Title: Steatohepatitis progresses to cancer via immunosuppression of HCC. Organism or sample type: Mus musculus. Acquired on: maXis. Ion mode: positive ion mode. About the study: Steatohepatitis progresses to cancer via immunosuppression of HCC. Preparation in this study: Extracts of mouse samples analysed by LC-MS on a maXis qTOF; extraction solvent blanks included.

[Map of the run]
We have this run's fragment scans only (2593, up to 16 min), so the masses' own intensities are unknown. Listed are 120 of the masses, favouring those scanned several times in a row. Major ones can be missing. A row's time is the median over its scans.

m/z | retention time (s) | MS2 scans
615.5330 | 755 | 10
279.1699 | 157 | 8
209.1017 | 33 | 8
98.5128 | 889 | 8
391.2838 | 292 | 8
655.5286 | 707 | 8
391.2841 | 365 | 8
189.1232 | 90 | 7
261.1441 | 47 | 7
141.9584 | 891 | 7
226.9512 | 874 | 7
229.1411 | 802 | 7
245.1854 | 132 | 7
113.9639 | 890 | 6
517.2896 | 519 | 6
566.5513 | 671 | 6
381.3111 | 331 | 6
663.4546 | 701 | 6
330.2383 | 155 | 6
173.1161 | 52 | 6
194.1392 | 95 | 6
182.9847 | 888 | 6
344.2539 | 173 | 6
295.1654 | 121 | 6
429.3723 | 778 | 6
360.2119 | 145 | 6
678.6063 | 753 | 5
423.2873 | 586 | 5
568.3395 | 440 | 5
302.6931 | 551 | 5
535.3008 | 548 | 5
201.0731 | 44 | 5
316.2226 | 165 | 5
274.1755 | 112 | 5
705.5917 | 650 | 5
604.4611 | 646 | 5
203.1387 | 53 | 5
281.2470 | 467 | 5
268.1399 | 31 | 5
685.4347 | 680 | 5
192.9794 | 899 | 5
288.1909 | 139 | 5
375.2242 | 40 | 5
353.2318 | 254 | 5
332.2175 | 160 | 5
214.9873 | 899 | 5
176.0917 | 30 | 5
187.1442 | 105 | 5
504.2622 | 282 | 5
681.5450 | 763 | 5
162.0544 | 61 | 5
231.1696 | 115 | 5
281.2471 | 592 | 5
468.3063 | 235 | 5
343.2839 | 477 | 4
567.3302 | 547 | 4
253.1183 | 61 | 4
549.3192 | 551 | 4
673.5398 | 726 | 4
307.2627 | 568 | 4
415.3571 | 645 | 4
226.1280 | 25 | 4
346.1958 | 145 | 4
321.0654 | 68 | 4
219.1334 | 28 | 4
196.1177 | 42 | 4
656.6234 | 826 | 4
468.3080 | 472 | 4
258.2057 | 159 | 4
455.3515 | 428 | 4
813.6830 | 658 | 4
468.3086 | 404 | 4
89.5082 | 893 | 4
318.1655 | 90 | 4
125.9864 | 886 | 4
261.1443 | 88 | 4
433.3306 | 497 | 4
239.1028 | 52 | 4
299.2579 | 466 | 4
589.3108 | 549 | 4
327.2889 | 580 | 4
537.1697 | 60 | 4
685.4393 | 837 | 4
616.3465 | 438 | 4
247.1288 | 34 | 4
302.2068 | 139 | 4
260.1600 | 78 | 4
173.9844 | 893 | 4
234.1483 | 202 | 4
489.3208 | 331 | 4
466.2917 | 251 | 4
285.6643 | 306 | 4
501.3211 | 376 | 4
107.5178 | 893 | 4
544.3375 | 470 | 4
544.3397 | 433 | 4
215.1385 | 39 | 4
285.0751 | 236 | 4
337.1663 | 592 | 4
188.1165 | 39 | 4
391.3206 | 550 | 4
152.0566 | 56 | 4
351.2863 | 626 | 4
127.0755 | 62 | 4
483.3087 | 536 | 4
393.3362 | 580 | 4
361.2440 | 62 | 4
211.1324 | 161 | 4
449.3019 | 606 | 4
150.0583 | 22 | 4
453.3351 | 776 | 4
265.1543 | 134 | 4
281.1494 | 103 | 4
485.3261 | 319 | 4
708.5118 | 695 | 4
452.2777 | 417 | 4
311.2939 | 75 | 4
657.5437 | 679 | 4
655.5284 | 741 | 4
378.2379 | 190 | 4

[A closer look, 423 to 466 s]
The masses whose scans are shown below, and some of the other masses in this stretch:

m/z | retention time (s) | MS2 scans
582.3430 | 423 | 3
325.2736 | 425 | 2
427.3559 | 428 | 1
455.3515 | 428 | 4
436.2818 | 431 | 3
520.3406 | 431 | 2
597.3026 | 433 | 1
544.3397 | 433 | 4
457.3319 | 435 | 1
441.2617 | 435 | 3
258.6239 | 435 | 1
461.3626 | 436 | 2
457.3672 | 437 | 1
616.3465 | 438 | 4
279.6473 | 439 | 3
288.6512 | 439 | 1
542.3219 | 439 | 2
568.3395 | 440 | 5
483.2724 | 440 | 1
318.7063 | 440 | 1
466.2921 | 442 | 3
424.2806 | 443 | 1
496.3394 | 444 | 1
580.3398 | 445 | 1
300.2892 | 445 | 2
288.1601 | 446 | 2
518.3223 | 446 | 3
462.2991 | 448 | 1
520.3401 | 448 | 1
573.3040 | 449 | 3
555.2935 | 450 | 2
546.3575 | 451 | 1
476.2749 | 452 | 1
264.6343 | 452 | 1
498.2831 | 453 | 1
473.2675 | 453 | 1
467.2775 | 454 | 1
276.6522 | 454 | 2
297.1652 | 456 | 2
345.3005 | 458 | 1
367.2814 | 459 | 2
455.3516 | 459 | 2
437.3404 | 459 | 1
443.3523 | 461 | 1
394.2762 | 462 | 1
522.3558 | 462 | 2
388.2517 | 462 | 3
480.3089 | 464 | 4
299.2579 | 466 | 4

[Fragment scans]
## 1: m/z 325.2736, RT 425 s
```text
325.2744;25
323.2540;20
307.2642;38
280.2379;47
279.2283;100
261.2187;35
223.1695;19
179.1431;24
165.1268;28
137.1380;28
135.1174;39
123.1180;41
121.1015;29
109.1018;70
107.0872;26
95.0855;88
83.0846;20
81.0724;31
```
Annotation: Composition C20H37O3+; not identified further.

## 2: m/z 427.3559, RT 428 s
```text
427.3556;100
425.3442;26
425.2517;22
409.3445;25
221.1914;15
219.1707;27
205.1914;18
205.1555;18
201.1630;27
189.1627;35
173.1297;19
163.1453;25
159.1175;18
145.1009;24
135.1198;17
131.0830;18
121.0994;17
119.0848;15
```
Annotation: Ion formula probably C29H47O2+.

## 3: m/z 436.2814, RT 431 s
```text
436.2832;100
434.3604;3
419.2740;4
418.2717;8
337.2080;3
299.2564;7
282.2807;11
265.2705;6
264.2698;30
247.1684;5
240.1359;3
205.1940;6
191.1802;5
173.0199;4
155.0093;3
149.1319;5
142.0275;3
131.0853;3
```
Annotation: Ion formula probably C21H43NO6P+.

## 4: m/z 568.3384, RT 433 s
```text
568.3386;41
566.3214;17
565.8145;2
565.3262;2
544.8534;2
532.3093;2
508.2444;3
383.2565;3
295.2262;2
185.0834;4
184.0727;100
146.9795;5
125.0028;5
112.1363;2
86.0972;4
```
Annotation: Composition C30H51NO7P+; not identified further.
Peaks:
184.0727 C5H15NO4P+
568.3386 C30H51NO7P+ (precursor)

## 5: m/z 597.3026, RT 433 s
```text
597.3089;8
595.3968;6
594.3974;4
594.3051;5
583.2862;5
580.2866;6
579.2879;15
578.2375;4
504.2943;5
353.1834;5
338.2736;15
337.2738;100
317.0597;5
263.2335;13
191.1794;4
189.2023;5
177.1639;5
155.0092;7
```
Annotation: Likely the lipid LPI 18:2 (C27H49O12P, [M+H]+).
Peaks:
177.1639 C13H21+
191.1794 C14H23+
337.2738 C21H37O3+
583.2862 C26H48O12P+ (CH2 lost)
597.3089 C27H50O12P+ (precursor)

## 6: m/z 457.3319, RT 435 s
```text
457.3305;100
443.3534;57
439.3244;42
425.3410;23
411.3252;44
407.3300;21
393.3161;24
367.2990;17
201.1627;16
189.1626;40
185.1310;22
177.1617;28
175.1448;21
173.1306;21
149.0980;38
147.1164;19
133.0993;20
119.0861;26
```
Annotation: Ion formula probably C29H45O4+.

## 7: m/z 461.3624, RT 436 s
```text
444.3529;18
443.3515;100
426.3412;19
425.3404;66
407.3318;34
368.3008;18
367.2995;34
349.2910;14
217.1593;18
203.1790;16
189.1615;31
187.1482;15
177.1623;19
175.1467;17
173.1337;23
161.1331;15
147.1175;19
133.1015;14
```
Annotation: Ion C29H49O4+, likely [M+H]+ of C29H48O4; structure open.
Peaks:
133.1015 C10H13+
147.1175 C11H15+
161.1331 C12H17+
187.1482 C14H19+
203.1790 C15H23+
217.1593 C15H21O+
367.2995 C26H39O+
407.3318 C29H43O+ (3 H2O lost)
425.3404 C29H45O2+ (2 H2O lost)
443.3515 C29H47O3+ (H2O lost)

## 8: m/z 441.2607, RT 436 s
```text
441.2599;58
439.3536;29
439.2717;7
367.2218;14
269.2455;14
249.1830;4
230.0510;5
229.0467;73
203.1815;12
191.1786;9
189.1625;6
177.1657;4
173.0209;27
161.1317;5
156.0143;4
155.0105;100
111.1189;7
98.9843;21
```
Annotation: Likely the lipid LPG O-14:1 (C20H41O8P, [M+H]+). This scan alone may not settle the call.
Peaks:
98.9843 H4O4P+
155.0105 C3H8O5P+
161.1317 C12H17+
173.0209 C3H10O6P+
191.1786 C14H23+
229.0467 C6H14O7P+
441.2599 C20H42O8P+ (precursor)

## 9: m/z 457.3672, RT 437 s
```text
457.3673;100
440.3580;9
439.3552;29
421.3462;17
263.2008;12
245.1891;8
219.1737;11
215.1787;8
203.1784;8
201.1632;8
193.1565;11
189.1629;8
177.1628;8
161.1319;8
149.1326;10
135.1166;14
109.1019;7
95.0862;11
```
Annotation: Ion C30H49O3+, likely [M+H]+ of C30H48O3; structure open.
Peaks:
95.0862 C7H11+
109.1019 C8H13+
135.1166 C10H15+
149.1326 C11H17+
161.1319 C12H17+
177.1628 C13H21+
189.1629 C14H21+
201.1632 C15H21+
203.1784 C15H23+
215.1787 C16H23+
219.1737 C15H23O+
245.1891 C17H25O+
263.2008 C17H27O2+
421.3462 C30H45O+ (2 H2O lost)
439.3552 C30H47O2+ (H2O lost)
457.3673 C30H49O3+ (precursor)

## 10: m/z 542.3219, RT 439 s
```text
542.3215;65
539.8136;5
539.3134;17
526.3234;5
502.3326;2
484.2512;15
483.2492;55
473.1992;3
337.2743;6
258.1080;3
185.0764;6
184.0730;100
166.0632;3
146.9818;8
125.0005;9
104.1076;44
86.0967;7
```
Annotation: Composition C26H50NNaO7P+; not identified further. Likely class: Glycerophospholipids.
Peaks:
86.0967 C5H12N+
104.1076 C5H14NO+
146.9818 C2H5NaO4P+
337.2743 C21H37O3+
483.2492 C23H41NaO7P+ (C3H9N lost)
542.3215 C26H50NNaO7P+ (precursor)

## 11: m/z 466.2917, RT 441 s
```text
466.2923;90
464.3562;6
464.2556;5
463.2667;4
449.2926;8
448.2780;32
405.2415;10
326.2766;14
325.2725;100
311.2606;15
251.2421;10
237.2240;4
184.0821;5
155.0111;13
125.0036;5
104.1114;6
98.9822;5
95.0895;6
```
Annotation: lysophosphatidylethanolamine; LPE 17:1; C22H44NO7P; [M+H]+.
Peaks:
155.0111 C3H8O5P+
325.2725 C20H37O3+
405.2415 C20H38O6P+ (C2H7NO lost)
466.2923 C22H45NO7P+ (precursor)

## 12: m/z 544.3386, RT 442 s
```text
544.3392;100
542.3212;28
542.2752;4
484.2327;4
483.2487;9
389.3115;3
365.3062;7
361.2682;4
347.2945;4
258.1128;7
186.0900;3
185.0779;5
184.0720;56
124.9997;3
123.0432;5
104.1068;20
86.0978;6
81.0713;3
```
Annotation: lysophosphatidylcholine; LPC 20:4; C28H50NO7P; [M+H]+.
Peaks:
104.1068 C5H14NO+
123.0432 C7H7O2+
124.9997 C2H6O4P+
258.1128 C15H16NO3+
347.2945 C23H39O2+
365.3062 C23H41O3+
544.3392 C28H51NO7P+ (precursor)

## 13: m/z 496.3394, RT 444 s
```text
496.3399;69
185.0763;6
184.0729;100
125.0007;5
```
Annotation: Composition C24H51NO7P+; not identified further. Likely class: Glycerophospholipids.
Peaks:
125.0007 C2H6O4P+
184.0729 C5H15NO4P+
496.3399 C24H51NO7P+ (precursor)

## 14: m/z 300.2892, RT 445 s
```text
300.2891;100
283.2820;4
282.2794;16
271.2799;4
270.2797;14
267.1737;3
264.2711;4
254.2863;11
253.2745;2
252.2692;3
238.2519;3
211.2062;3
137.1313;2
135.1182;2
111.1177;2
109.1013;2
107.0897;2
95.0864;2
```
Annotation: Composition C18H38NO2+; not identified further.
Peaks:
95.0864 C7H11+
109.1013 C8H13+
111.1177 C8H15+
211.2062 C14H27O+ (C4H11NO lost)
238.2519 C16H32N+ (C2H6O2 lost)
252.2692 C17H34N+ (CH4O2 lost)
270.2797 C17H36NO+ (CH2O lost)
282.2794 C18H36NO+ (H2O lost)
300.2891 C18H38NO2+ (precursor)

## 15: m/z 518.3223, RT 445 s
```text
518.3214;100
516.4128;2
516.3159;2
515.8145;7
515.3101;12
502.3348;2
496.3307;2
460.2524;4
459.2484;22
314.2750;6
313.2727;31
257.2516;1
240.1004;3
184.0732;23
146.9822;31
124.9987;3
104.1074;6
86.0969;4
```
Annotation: Likely the lipid LPC 16:0 (C24H50NO7P, [M+Na]+).
Peaks:
86.0969 C5H12N+
104.1074 C5H14NO+
146.9822 C2H5NaO4P+
313.2727 C19H37O3+
459.2484 C21H41NaO7P+ (C3H9N lost)
518.3214 C24H50NNaO7P+ (precursor)

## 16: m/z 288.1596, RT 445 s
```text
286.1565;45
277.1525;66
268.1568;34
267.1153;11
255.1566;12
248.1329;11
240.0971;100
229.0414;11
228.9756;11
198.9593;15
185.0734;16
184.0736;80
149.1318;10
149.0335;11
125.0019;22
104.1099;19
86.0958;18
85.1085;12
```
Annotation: Low-mass fragments fit 149.1318 C11H17+, 86.0958 C5H12N+. Formula: undetermined. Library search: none.

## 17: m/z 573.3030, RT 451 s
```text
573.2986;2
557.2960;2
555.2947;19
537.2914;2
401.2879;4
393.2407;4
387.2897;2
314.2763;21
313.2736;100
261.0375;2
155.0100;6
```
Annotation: Likely the lipid LPI 16:0 (C25H49O12P, [M+H]+).
Peaks:
155.0100 C3H8O5P+
313.2736 C19H37O3+
555.2947 C25H48O11P+ (H2O lost)
573.2986 C25H50O12P+ (precursor)

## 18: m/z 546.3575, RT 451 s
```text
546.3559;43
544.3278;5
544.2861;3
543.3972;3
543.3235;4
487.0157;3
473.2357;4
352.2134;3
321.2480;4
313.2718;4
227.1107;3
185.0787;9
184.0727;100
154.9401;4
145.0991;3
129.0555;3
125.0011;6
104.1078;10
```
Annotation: Level 3: LPC 20:3 | C28H52NO7P | [M+H]+.
Peaks:
104.1078 C5H14NO+
184.0727 C5H15NO4P+
546.3559 C28H53NO7P+ (precursor)

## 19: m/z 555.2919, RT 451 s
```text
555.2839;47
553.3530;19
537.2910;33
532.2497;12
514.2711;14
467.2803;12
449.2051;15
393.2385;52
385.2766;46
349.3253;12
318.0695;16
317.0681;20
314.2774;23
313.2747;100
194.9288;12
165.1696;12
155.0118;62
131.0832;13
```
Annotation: Appears at about the same time as scan 17, and together they fit one molecule, C25H49O12P, as [M+H]+ there and [M+H-H2O]+ here. From this scan alone: Ion formula probably C30H44NaO8+.

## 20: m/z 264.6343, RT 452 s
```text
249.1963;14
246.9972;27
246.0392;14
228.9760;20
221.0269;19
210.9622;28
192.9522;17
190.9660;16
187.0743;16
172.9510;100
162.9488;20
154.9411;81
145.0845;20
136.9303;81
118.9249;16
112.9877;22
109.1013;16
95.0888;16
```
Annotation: Reads as inorganic or metal-containing ion.

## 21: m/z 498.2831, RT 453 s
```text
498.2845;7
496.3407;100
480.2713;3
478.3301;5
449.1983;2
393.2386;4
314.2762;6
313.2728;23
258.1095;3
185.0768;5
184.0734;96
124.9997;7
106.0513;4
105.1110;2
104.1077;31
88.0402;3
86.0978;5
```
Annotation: Composition C22H45NO9P+; not identified further. Likely class: Glycerophospholipids.
Peaks:
104.1077 C5H14NO+
124.9997 C2H6O4P+
184.0734 C5H15NO4P+
313.2728 C19H37O3+
498.2845 C22H45NO9P+ (precursor)

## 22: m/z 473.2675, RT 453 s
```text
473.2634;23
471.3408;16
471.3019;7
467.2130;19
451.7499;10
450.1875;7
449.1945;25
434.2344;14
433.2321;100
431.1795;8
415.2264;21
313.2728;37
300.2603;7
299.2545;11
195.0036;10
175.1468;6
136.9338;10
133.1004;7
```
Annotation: Low-mass fragments fit 133.1004 C10H13+. Formula: undetermined. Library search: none.

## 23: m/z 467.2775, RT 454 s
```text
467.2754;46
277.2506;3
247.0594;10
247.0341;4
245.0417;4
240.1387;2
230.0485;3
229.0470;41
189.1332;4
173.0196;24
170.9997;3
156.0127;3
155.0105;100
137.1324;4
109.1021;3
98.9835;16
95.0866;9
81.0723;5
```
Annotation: Tentatively the lipid LPG O-16:2 (C22H43O8P, [M+H]+).
Peaks:
98.9835 H4O4P+
155.0105 C3H8O5P+
229.0470 C6H14O7P+
467.2754 C22H44O8P+ (precursor)

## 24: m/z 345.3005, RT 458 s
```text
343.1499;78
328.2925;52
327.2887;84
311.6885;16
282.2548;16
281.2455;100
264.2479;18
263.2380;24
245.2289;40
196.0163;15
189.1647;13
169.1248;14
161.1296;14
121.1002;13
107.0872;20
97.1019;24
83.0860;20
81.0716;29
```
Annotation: Ion formula probably C20H41O4+. Much of the strong signal is not assigned to this ion.

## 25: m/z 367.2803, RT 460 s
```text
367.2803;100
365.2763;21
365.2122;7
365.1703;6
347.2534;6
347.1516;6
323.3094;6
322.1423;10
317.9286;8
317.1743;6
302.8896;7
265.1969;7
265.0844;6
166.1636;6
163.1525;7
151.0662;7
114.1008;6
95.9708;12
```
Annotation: Ion formula probably C20H40NaO4+. Another ion of the same compound would help confirm this.

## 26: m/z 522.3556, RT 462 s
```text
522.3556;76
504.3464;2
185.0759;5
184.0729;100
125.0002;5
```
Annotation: Composition C26H53NO7P+; not identified further. Likely class: Glycerophospholipids.
Peaks:
125.0002 C2H6O4P+
184.0729 C5H15NO4P+
522.3556 C26H53NO7P+ (precursor)

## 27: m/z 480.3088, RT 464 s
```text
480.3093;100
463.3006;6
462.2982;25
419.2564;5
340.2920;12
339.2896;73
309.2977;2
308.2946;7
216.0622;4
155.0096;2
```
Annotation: Lipid: LPE 18:1 (C23H46NO7P, [M+H]+).
Peaks:
216.0622 C5H15NO6P+
308.2946 C20H38NO+
339.2896 C21H39O3+
419.2564 C21H40O6P+ (C2H7NO lost)
462.2982 C23H45NO6P+ (H2O lost)
480.3093 C23H47NO7P+ (precursor)

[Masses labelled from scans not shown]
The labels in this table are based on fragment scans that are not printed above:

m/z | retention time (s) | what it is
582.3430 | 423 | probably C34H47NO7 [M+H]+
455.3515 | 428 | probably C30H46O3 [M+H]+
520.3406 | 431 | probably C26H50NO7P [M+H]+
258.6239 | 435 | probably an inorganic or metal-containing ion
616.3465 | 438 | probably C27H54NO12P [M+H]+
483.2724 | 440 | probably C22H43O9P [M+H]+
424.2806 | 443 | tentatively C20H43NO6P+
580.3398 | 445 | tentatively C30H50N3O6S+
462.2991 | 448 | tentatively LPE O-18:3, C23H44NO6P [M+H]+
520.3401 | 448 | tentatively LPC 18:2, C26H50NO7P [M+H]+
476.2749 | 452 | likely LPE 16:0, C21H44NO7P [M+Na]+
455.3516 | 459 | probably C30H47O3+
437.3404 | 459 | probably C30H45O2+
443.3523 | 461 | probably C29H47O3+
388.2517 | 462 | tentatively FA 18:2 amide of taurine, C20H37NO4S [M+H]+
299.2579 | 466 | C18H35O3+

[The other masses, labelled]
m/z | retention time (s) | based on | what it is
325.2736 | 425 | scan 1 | probably C20H37O3+
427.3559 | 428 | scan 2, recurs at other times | tentatively C29H47O2+ (perhaps background, or a peak's tail)
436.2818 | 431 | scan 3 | tentatively C21H43NO6P+
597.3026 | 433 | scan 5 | likely LPI 18:2, C27H49O12P [M+H]+
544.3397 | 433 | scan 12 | LPC 20:4, C28H50NO7P [M+H]+
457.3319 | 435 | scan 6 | tentatively C29H45O4+
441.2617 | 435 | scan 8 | likely LPG O-14:1, C20H41O8P [M+H]+
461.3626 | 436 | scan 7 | probably C29H48O4 [M+H]+
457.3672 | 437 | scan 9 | probably C30H48O3 [M+H]+
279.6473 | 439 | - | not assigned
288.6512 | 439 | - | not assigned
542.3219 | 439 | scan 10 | C26H50NNaO7P+
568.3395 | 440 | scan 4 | C30H51NO7P+
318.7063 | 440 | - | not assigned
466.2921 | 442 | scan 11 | LPE 17:1, C22H44NO7P [M+H]+
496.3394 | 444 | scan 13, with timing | probably [M+H]+ of the molecule that gives 518.3223 (likely LPC 16:0)
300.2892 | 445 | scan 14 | C18H38NO2+
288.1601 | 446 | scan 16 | not assigned
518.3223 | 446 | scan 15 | likely LPC 16:0, C24H50NO7P [M+Na]+
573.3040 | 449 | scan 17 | likely LPI 16:0, C25H49O12P [M+H]+
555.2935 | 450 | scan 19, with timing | tentatively C30H44NaO8+, though it may just be [M+H-H2O]+ of the molecule that gives 573.3040 (likely LPI 16:0)
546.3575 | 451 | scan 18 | LPC 20:3, C28H52NO7P [M+H]+
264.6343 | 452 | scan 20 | probably an inorganic or metal-containing ion
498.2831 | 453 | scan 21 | C22H45NO9P+
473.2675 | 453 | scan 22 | not assigned
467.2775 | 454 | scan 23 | tentatively LPG O-16:2, C22H43O8P [M+H]+
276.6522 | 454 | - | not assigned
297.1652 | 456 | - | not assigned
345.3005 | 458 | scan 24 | tentatively C20H41O4+ (the spectrum may be mixed)
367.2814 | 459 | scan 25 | tentatively C20H40NaO4+
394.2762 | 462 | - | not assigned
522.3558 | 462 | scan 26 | C26H53NO7P+
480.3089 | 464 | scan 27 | LPE 18:1, C23H46NO7P [M+H]+

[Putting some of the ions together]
- At 446 s, 2 masses probably come from one molecule, likely LPC 16:0 (C24H50NO7P): 518.3223 [M+Na]+ and 496.3394 [M+H]+.